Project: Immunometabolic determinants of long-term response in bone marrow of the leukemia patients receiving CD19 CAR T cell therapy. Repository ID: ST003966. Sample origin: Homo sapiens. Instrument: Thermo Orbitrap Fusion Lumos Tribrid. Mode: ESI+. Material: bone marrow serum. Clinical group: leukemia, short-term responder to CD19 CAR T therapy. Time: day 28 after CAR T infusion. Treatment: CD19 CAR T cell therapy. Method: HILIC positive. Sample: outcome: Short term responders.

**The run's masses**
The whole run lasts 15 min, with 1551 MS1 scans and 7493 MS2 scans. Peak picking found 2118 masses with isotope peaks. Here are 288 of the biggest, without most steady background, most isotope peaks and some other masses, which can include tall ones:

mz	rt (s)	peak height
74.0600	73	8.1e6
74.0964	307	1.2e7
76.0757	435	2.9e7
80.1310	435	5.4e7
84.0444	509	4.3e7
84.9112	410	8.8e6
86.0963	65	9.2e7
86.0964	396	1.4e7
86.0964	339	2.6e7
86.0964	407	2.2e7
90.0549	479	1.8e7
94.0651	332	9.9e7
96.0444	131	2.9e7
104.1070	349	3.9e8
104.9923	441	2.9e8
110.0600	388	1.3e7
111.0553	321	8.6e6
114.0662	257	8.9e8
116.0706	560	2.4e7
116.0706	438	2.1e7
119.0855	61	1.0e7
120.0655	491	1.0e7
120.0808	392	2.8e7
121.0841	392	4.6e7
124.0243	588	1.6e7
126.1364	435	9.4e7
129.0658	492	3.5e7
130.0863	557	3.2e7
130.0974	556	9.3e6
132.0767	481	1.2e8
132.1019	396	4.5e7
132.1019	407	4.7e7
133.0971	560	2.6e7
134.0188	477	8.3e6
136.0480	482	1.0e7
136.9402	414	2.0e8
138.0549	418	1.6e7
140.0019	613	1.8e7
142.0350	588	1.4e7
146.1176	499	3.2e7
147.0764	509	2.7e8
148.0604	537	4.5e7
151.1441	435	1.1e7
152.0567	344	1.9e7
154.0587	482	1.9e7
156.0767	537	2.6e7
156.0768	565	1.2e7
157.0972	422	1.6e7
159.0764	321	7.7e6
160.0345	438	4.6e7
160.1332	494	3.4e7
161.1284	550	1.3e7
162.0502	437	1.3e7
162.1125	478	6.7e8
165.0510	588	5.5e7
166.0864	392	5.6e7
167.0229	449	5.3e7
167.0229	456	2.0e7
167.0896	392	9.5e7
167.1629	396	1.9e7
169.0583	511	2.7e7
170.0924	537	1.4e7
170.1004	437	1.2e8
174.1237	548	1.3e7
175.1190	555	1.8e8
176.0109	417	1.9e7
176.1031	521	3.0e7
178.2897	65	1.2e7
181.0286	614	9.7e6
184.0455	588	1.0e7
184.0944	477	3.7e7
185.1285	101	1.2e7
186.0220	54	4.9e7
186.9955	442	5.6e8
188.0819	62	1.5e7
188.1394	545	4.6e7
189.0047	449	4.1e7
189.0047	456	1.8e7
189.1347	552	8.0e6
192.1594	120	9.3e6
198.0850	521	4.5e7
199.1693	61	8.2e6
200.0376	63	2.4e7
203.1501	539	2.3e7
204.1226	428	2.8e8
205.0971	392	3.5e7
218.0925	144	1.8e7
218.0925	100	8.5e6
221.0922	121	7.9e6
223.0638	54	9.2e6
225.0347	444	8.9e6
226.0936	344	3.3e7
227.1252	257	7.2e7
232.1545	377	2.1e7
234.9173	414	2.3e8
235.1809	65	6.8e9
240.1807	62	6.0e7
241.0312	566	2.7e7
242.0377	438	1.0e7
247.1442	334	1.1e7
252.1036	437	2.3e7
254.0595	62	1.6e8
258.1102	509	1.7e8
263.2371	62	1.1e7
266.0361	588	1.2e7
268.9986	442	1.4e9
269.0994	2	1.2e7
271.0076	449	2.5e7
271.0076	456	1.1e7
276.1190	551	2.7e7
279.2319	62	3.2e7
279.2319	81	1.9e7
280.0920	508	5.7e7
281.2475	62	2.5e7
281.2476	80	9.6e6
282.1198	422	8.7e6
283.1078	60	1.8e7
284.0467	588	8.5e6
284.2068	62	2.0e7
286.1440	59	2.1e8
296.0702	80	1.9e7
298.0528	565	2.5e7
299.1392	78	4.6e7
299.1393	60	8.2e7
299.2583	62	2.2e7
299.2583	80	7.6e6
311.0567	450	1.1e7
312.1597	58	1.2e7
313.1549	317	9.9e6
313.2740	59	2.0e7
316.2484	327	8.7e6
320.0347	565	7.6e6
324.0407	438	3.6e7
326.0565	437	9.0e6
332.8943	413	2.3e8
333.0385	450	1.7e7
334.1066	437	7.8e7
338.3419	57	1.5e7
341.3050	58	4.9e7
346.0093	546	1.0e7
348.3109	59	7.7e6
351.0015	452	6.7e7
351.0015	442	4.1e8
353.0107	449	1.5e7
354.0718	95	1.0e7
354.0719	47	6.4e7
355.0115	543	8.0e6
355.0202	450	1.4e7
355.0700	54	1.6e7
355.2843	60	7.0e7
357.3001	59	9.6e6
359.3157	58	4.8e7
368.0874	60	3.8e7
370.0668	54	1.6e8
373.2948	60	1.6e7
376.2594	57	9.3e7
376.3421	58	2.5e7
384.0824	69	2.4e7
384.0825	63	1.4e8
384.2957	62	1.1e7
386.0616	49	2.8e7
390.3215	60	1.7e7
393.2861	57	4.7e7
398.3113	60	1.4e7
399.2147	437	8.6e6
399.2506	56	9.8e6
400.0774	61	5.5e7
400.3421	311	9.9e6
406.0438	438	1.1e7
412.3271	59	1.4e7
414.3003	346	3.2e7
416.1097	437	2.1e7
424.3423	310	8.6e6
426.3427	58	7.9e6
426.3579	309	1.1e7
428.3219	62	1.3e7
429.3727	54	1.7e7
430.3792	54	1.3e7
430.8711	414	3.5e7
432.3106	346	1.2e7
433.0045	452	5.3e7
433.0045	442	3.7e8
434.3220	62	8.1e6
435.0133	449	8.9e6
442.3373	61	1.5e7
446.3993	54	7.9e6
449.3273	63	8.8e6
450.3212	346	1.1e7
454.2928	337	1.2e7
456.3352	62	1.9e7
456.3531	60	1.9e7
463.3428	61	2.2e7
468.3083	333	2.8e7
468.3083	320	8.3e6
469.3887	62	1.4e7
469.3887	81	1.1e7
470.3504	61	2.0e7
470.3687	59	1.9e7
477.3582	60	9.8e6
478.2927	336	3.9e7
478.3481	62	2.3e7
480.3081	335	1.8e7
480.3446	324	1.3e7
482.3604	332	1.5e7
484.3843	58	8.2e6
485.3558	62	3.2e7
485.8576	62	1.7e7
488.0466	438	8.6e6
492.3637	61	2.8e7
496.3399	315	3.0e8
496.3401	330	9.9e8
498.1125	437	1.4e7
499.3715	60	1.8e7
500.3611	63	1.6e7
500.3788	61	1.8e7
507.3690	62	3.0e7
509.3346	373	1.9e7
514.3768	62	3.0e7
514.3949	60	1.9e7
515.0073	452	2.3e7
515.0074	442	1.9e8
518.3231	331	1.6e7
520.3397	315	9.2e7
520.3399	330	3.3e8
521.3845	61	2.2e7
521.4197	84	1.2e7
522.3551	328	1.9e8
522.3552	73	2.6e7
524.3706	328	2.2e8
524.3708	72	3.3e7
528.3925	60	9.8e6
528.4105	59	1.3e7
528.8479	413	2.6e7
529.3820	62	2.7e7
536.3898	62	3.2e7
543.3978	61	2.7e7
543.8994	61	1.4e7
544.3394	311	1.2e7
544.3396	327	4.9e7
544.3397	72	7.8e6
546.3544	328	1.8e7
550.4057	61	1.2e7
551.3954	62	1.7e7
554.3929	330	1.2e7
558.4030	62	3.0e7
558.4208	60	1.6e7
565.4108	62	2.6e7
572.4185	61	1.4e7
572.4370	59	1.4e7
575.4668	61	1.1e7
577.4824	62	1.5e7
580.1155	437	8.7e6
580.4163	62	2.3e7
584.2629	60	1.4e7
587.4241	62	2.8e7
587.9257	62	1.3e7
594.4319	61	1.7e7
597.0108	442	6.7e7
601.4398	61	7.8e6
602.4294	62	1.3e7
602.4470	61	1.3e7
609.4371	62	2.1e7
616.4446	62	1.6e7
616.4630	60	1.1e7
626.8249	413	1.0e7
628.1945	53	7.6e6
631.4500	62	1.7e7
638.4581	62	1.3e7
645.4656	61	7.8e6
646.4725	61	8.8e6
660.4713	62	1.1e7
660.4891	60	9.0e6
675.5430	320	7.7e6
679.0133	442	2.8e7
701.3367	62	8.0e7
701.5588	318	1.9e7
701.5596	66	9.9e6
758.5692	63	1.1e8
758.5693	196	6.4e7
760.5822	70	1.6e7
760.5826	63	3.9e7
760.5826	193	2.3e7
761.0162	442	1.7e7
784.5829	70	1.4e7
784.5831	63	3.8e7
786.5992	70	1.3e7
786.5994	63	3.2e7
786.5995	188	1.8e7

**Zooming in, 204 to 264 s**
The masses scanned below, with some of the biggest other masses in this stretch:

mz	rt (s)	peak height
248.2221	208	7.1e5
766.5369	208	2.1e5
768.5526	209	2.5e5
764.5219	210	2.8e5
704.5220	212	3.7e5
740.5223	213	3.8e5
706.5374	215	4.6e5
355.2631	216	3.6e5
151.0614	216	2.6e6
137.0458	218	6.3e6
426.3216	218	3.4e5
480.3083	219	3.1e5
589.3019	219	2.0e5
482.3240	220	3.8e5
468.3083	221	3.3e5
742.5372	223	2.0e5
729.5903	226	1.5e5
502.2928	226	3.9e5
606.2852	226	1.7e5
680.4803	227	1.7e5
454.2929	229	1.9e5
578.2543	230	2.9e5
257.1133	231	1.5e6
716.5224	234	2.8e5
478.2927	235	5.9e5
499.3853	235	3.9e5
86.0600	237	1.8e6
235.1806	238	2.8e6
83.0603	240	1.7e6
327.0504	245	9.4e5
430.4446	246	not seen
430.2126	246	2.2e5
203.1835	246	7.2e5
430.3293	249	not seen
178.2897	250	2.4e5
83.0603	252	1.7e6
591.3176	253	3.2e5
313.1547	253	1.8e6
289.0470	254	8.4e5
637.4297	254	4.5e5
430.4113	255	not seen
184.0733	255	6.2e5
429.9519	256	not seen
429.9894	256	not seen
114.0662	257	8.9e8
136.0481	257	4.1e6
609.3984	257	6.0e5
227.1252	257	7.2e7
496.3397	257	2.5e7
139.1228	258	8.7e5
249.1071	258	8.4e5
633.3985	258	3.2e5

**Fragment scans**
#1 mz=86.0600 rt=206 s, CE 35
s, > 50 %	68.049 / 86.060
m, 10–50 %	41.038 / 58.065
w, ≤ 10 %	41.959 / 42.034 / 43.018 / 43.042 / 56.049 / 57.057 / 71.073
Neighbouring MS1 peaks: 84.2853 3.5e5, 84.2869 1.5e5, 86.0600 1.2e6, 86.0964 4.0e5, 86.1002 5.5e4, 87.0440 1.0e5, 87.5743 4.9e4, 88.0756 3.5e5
Likely formula C4H7NO ([M+H]+, ion C4H8NO+).
Peak formulas, by exact mass: 86.060 C4H8NO+ precursor; 68.049 C4H6N+ (H2O lost); 58.065 C3H8N+ (CO lost); 56.049 C3H6N+ (CH2O lost); 41.038 C3H5+ (CH3NO lost)

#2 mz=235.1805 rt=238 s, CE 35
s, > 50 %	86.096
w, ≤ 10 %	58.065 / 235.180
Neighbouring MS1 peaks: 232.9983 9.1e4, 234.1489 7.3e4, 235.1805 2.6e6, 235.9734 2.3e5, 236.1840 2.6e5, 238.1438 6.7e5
Likely formula C14H22N2O ([M+H]+, ion C14H23N2O+).
Peak formulas, by exact mass: 235.180 C14H23N2O+ precursor; 86.096 C5H12N+

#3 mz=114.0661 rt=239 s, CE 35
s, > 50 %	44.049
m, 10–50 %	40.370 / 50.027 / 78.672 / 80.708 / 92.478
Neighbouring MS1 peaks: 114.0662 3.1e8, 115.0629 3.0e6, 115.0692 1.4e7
Likely formula C4H7N3O ([M+H]+, ion C4H8N3O+). A better scan would help confirm this.
Peak formulas, by exact mass: 44.049 C2H6N+ (C2H2N2O lost)
Ranked candidates for C4H7N3O [M+H]+: Creatinine, CN1CC(=O)NC1=N (0.25); not listed (0.75)

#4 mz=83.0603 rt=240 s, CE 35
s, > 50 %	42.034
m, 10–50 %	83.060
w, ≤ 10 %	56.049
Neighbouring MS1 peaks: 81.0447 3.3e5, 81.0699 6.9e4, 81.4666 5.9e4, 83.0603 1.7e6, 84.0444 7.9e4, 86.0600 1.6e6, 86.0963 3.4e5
Composition C4H7N2+; not identified further.
Peak formulas, by exact mass: 83.060 C4H7N2+ precursor; 56.049 C3H6N+ (HCN lost); 42.034 C2H4N+ (C2H3N lost)

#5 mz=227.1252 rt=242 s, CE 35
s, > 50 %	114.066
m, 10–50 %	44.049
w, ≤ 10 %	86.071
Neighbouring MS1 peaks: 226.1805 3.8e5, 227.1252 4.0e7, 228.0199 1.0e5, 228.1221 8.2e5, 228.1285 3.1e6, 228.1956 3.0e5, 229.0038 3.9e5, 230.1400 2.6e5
Appears at about the same time as scan 3, and the two masses fit one molecule, C4H7N3O, as [M+H]+ there and [2M+H]+ here. The ion is then C8H15N6O2+.
Peak formulas, by exact mass: 114.066 C4H8N3O+; 44.049 C2H6N+

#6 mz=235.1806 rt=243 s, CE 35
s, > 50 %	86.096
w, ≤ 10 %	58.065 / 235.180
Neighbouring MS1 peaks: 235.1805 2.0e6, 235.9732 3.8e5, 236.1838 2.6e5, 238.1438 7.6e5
Likely formula C14H22N2O ([M+H]+, ion C14H23N2O+).
Peak formulas, by exact mass: 235.180 C14H23N2O+ precursor; 86.096 C5H12N+

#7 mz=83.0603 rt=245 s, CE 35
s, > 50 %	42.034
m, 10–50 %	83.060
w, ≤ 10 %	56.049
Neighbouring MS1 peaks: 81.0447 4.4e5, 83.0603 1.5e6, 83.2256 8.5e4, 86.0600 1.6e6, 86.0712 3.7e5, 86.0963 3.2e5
Composition C4H7N2+; not identified further.
Peak formulas, by exact mass: 83.060 C4H7N2+ precursor; 56.049 C3H6N+ (HCN lost); 42.034 C2H4N+ (C2H3N lost)

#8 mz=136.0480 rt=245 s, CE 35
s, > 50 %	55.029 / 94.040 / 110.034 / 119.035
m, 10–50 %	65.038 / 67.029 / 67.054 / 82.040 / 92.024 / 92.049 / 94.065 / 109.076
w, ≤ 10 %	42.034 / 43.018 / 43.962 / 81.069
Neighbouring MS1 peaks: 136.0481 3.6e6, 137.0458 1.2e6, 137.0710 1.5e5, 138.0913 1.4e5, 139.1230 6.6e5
Appears at about the same time as scan 3, and together they fit one molecule, C4H7N3O, as [M+H]+ there and [M+Na]+ here. The ion is then C4H7N3NaO+.

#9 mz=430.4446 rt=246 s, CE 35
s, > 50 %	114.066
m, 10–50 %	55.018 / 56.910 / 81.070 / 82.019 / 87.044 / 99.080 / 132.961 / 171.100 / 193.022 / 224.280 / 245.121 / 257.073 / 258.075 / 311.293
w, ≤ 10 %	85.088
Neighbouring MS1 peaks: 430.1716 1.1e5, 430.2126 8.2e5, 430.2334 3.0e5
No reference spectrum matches. No formula scored well. Small ions: 171.100 C9H15O3+, 114.066 C4H8N3O+, 99.080 C6H11O+, 87.044 C4H7O2+, 81.070 C6H9+, 55.018 C3H3O+.

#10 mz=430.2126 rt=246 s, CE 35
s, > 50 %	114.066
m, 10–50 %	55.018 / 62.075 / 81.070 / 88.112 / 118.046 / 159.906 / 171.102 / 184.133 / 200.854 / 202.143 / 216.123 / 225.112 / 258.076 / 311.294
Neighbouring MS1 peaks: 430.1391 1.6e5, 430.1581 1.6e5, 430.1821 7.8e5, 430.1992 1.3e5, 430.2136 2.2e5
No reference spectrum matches. No formula scored well. Small ions: 114.066 C4H8N3O+, 88.112 C5H14N+, 81.070 C6H9+, 55.018 C3H3O+. The spectrum may be mixed.

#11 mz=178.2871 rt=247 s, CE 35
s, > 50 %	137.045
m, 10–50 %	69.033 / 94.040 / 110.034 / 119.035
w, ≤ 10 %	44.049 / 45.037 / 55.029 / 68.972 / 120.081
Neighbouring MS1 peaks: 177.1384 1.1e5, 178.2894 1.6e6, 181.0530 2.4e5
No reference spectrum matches. No formula scored well.

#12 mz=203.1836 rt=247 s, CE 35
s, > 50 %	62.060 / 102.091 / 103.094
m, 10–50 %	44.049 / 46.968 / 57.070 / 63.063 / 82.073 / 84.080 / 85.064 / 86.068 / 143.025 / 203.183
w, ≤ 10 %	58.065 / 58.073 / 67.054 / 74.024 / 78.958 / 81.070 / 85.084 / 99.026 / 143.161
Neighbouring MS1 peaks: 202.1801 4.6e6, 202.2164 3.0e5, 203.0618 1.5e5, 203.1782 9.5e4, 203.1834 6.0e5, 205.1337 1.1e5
Tentatively 4-Hydroxy-1-(2-hydroxyethyl)-2,2,6,6-tetramethylpiperidine, CC1(C)CC(O)CC(C)(C)N1CCO (C11H23NO2, [M+H]+). Likely class: Piperidines. What was isolated is the M+1 isotope of that ion.

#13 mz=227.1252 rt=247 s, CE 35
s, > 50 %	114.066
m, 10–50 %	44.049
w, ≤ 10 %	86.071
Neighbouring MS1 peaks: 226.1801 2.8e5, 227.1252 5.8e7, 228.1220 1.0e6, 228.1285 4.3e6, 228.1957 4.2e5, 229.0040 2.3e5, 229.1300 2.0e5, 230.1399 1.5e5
Comes out with scan 3, and the two masses fit one molecule, C4H7N3O, as [M+H]+ there and [2M+H]+ here. So this ion is probably C8H15N6O2+.
Peak formulas, by exact mass: 114.066 C4H8N3O+; 44.049 C2H6N+

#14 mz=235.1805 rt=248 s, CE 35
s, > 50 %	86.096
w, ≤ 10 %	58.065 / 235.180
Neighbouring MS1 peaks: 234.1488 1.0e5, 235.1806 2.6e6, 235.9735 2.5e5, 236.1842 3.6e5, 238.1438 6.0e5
Likely formula C14H22N2O ([M+H]+, ion C14H23N2O+).
Peak formulas, by exact mass: 235.180 C14H23N2O+ precursor; 86.096 C5H12N+; 58.065 C3H8N+

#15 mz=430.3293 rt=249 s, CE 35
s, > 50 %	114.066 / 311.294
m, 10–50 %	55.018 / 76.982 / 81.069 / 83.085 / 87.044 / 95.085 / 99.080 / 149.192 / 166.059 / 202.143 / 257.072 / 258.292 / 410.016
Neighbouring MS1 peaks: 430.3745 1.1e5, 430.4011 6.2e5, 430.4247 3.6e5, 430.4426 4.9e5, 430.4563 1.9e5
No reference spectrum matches. No formula scored well. Small ions: 114.066 C4H8N3O+, 99.080 C6H11O+, 95.085 C7H11+, 87.044 C4H7O2+, 83.085 C6H11+, 81.069 C6H9+, 55.018 C3H3O+.

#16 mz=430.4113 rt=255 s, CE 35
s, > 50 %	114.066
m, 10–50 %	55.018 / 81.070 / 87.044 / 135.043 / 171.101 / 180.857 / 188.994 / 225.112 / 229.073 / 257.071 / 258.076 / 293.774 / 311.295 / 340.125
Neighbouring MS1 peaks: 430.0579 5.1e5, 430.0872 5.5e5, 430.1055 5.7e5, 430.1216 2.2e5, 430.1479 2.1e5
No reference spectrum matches. No formula scored well. Small ions: 171.101 C9H15O3+, 114.066 C4H8N3O+, 87.044 C4H7O2+, 81.070 C6H9+, 55.018 C3H3O+.

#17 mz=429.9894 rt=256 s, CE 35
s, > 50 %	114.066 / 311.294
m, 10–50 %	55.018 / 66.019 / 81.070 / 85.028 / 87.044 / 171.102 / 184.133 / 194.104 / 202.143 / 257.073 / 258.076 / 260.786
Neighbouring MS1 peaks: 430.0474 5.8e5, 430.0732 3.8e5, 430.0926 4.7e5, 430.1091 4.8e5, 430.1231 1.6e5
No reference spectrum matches. No formula scored well. Small ions: 114.066 C4H8N3O+, 87.044 C4H7O2+, 85.028 C4H5O2+, 81.070 C6H9+, 55.018 C3H3O+.

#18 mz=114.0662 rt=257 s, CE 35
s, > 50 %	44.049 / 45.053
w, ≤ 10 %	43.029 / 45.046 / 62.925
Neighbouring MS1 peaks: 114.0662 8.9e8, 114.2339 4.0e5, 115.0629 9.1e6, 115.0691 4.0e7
Composition C4H8N3O+; not identified further. Possibly formed in the source.
Peak formulas, by exact mass: 44.049 C2H6N+ (C2H2N2O lost)

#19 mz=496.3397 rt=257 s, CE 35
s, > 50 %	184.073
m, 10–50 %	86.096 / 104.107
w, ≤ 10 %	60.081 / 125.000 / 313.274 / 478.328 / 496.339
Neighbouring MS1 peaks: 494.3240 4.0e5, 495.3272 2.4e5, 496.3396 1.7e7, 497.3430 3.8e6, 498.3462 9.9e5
[M+H]+ of LPC 16:0, C24H50NO7P (rule-based lipid annotation). The spectrum gives chain length, not branching or attachment site.
Peak formulas, by exact mass: 496.339 C24H51NO7P+ precursor; 184.073 C5H15NO4P+; 125.000 C2H6O4P+; 104.107 C5H14NO+; 86.096 C5H12N+

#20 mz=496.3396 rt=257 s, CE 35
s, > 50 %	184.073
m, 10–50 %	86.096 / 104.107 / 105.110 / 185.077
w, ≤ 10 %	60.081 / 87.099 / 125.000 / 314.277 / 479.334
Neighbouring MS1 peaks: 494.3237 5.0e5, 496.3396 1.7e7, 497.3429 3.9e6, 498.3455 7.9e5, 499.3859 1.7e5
Level 3: LPC 16:0 | C24H50NO7P | [M+H]+. Branching and the place of the chain on the backbone are not determined.
Peak formulas, by exact mass: 184.073 C5H15NO4P+; 125.000 C2H6O4P+; 104.107 C5H14NO+; 86.096 C5H12N+

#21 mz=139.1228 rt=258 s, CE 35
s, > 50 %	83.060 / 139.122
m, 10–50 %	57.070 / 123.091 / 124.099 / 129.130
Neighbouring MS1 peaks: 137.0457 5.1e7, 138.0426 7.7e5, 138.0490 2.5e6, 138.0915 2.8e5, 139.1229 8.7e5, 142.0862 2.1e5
Likely formula C8H14N2 ([M+H]+, ion C8H15N2+).
Peak formulas, by exact mass: 139.122 C8H15N2+ precursor; 123.091 C7H11N2+ (CH4 lost); 83.060 C4H7N2+ (C4H8 lost); 57.070 C4H9+ (C4H6N2 lost)

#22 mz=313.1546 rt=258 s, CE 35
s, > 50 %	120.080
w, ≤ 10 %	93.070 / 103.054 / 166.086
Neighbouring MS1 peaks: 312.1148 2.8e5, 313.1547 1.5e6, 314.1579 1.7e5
Phe-Phe, NC(Cc1ccccc1)C(=O)NC(Cc1ccccc1)C(=O)O or a close isomer (C18H20N2O3, [M+H]+). Likely class: Carboxylic acids and derivatives.
Peak formulas, by exact mass: 120.080 C8H10N+

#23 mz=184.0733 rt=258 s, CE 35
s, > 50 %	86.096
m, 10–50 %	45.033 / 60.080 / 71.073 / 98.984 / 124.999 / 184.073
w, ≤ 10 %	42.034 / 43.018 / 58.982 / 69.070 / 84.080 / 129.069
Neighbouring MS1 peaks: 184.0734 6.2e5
Composition C5H15NO4P+; not identified further. Possibly formed in the source.
Peak formulas, by exact mass: 184.073 C5H15NO4P+ precursor; 124.999 C2H6O4P+ (C3H9N lost); 98.984 H4O4P+ (C5H11N lost); 86.096 C5H12N+ (H3PO4 lost); 84.080 C5H10N+; 60.080 C3H10N+; 45.033 C2H5O+; 43.018 C2H3O+; 42.034 C2H4N+

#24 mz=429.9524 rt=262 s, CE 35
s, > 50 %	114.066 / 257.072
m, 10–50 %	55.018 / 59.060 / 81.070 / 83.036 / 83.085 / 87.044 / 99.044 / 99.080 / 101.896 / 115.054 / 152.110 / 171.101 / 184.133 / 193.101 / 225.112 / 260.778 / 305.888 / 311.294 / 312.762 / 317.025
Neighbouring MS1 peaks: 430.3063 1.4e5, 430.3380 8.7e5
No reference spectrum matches. No formula scored well. Small ions: 171.101 C9H15O3+, 115.054 C9H7+, 114.066 C4H8N3O+, 99.080 C6H11O+, 87.044 C4H7O2+, 83.085 C6H11+, 81.070 C6H9+, 59.060 C2H7N2+, 55.018 C3H3O+.

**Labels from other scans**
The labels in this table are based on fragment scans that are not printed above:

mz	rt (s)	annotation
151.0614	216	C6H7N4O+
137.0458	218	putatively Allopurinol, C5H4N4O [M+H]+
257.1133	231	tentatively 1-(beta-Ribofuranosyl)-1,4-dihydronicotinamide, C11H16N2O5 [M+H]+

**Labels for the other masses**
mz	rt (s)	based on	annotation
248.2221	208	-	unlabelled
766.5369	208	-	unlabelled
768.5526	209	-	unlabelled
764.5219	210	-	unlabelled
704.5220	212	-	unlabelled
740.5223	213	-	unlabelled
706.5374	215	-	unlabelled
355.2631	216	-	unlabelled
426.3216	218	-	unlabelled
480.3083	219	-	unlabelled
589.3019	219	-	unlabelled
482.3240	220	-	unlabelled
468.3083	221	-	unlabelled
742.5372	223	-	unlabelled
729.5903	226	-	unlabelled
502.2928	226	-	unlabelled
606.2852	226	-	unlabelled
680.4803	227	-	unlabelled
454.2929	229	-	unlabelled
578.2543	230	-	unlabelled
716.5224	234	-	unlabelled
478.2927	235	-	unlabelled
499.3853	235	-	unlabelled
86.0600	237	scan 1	probably C4H7NO [M+H]+
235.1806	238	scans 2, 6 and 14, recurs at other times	probably C14H22N2O [M+H]+ (perhaps background, or a peak's tail)
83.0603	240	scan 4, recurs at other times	C4H7N2+ (perhaps background, or a peak's tail)
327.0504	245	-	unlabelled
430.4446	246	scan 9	unlabelled
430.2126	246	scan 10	unlabelled
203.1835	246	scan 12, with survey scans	probably an isotope peak of 202.1801
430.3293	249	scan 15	unlabelled
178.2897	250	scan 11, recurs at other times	unlabelled (perhaps background, or a peak's tail)
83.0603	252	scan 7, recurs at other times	C4H7N2+ (perhaps background, or a peak's tail)
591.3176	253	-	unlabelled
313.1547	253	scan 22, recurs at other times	Phe-Phe or an isomer, C18H20N2O3 [M+H]+ (perhaps background, or a peak's tail)
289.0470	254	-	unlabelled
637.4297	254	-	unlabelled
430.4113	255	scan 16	unlabelled
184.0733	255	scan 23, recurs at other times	C5H15NO4P+ (perhaps background, or a peak's tail)
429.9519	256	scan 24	unlabelled
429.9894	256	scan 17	unlabelled
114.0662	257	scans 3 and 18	probably C4H7N3O [M+H]+
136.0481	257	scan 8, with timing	probably [M+Na]+ of the molecule that gives 114.0662 (C4H7N3O)
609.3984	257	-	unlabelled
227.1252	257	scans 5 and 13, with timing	probably [2M+H]+ of the molecule that gives 114.0662 (C4H7N3O)
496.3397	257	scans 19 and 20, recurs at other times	LPC 16:0, C24H50NO7P [M+H]+ (perhaps background, or a peak's tail)
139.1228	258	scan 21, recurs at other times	probably C8H14N2 [M+H]+ (perhaps background, or a peak's tail)
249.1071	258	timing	probably [2M+Na]+ of the molecule that gives 114.0662 (C4H7N3O)
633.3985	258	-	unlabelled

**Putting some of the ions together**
- At 257 s, 4 masses probably come from one molecule, C4H7N3O: 114.0662 [M+H]+, 136.0481 [M+Na]+, 227.1252 [2M+H]+ and 249.1071 [2M+Na]+.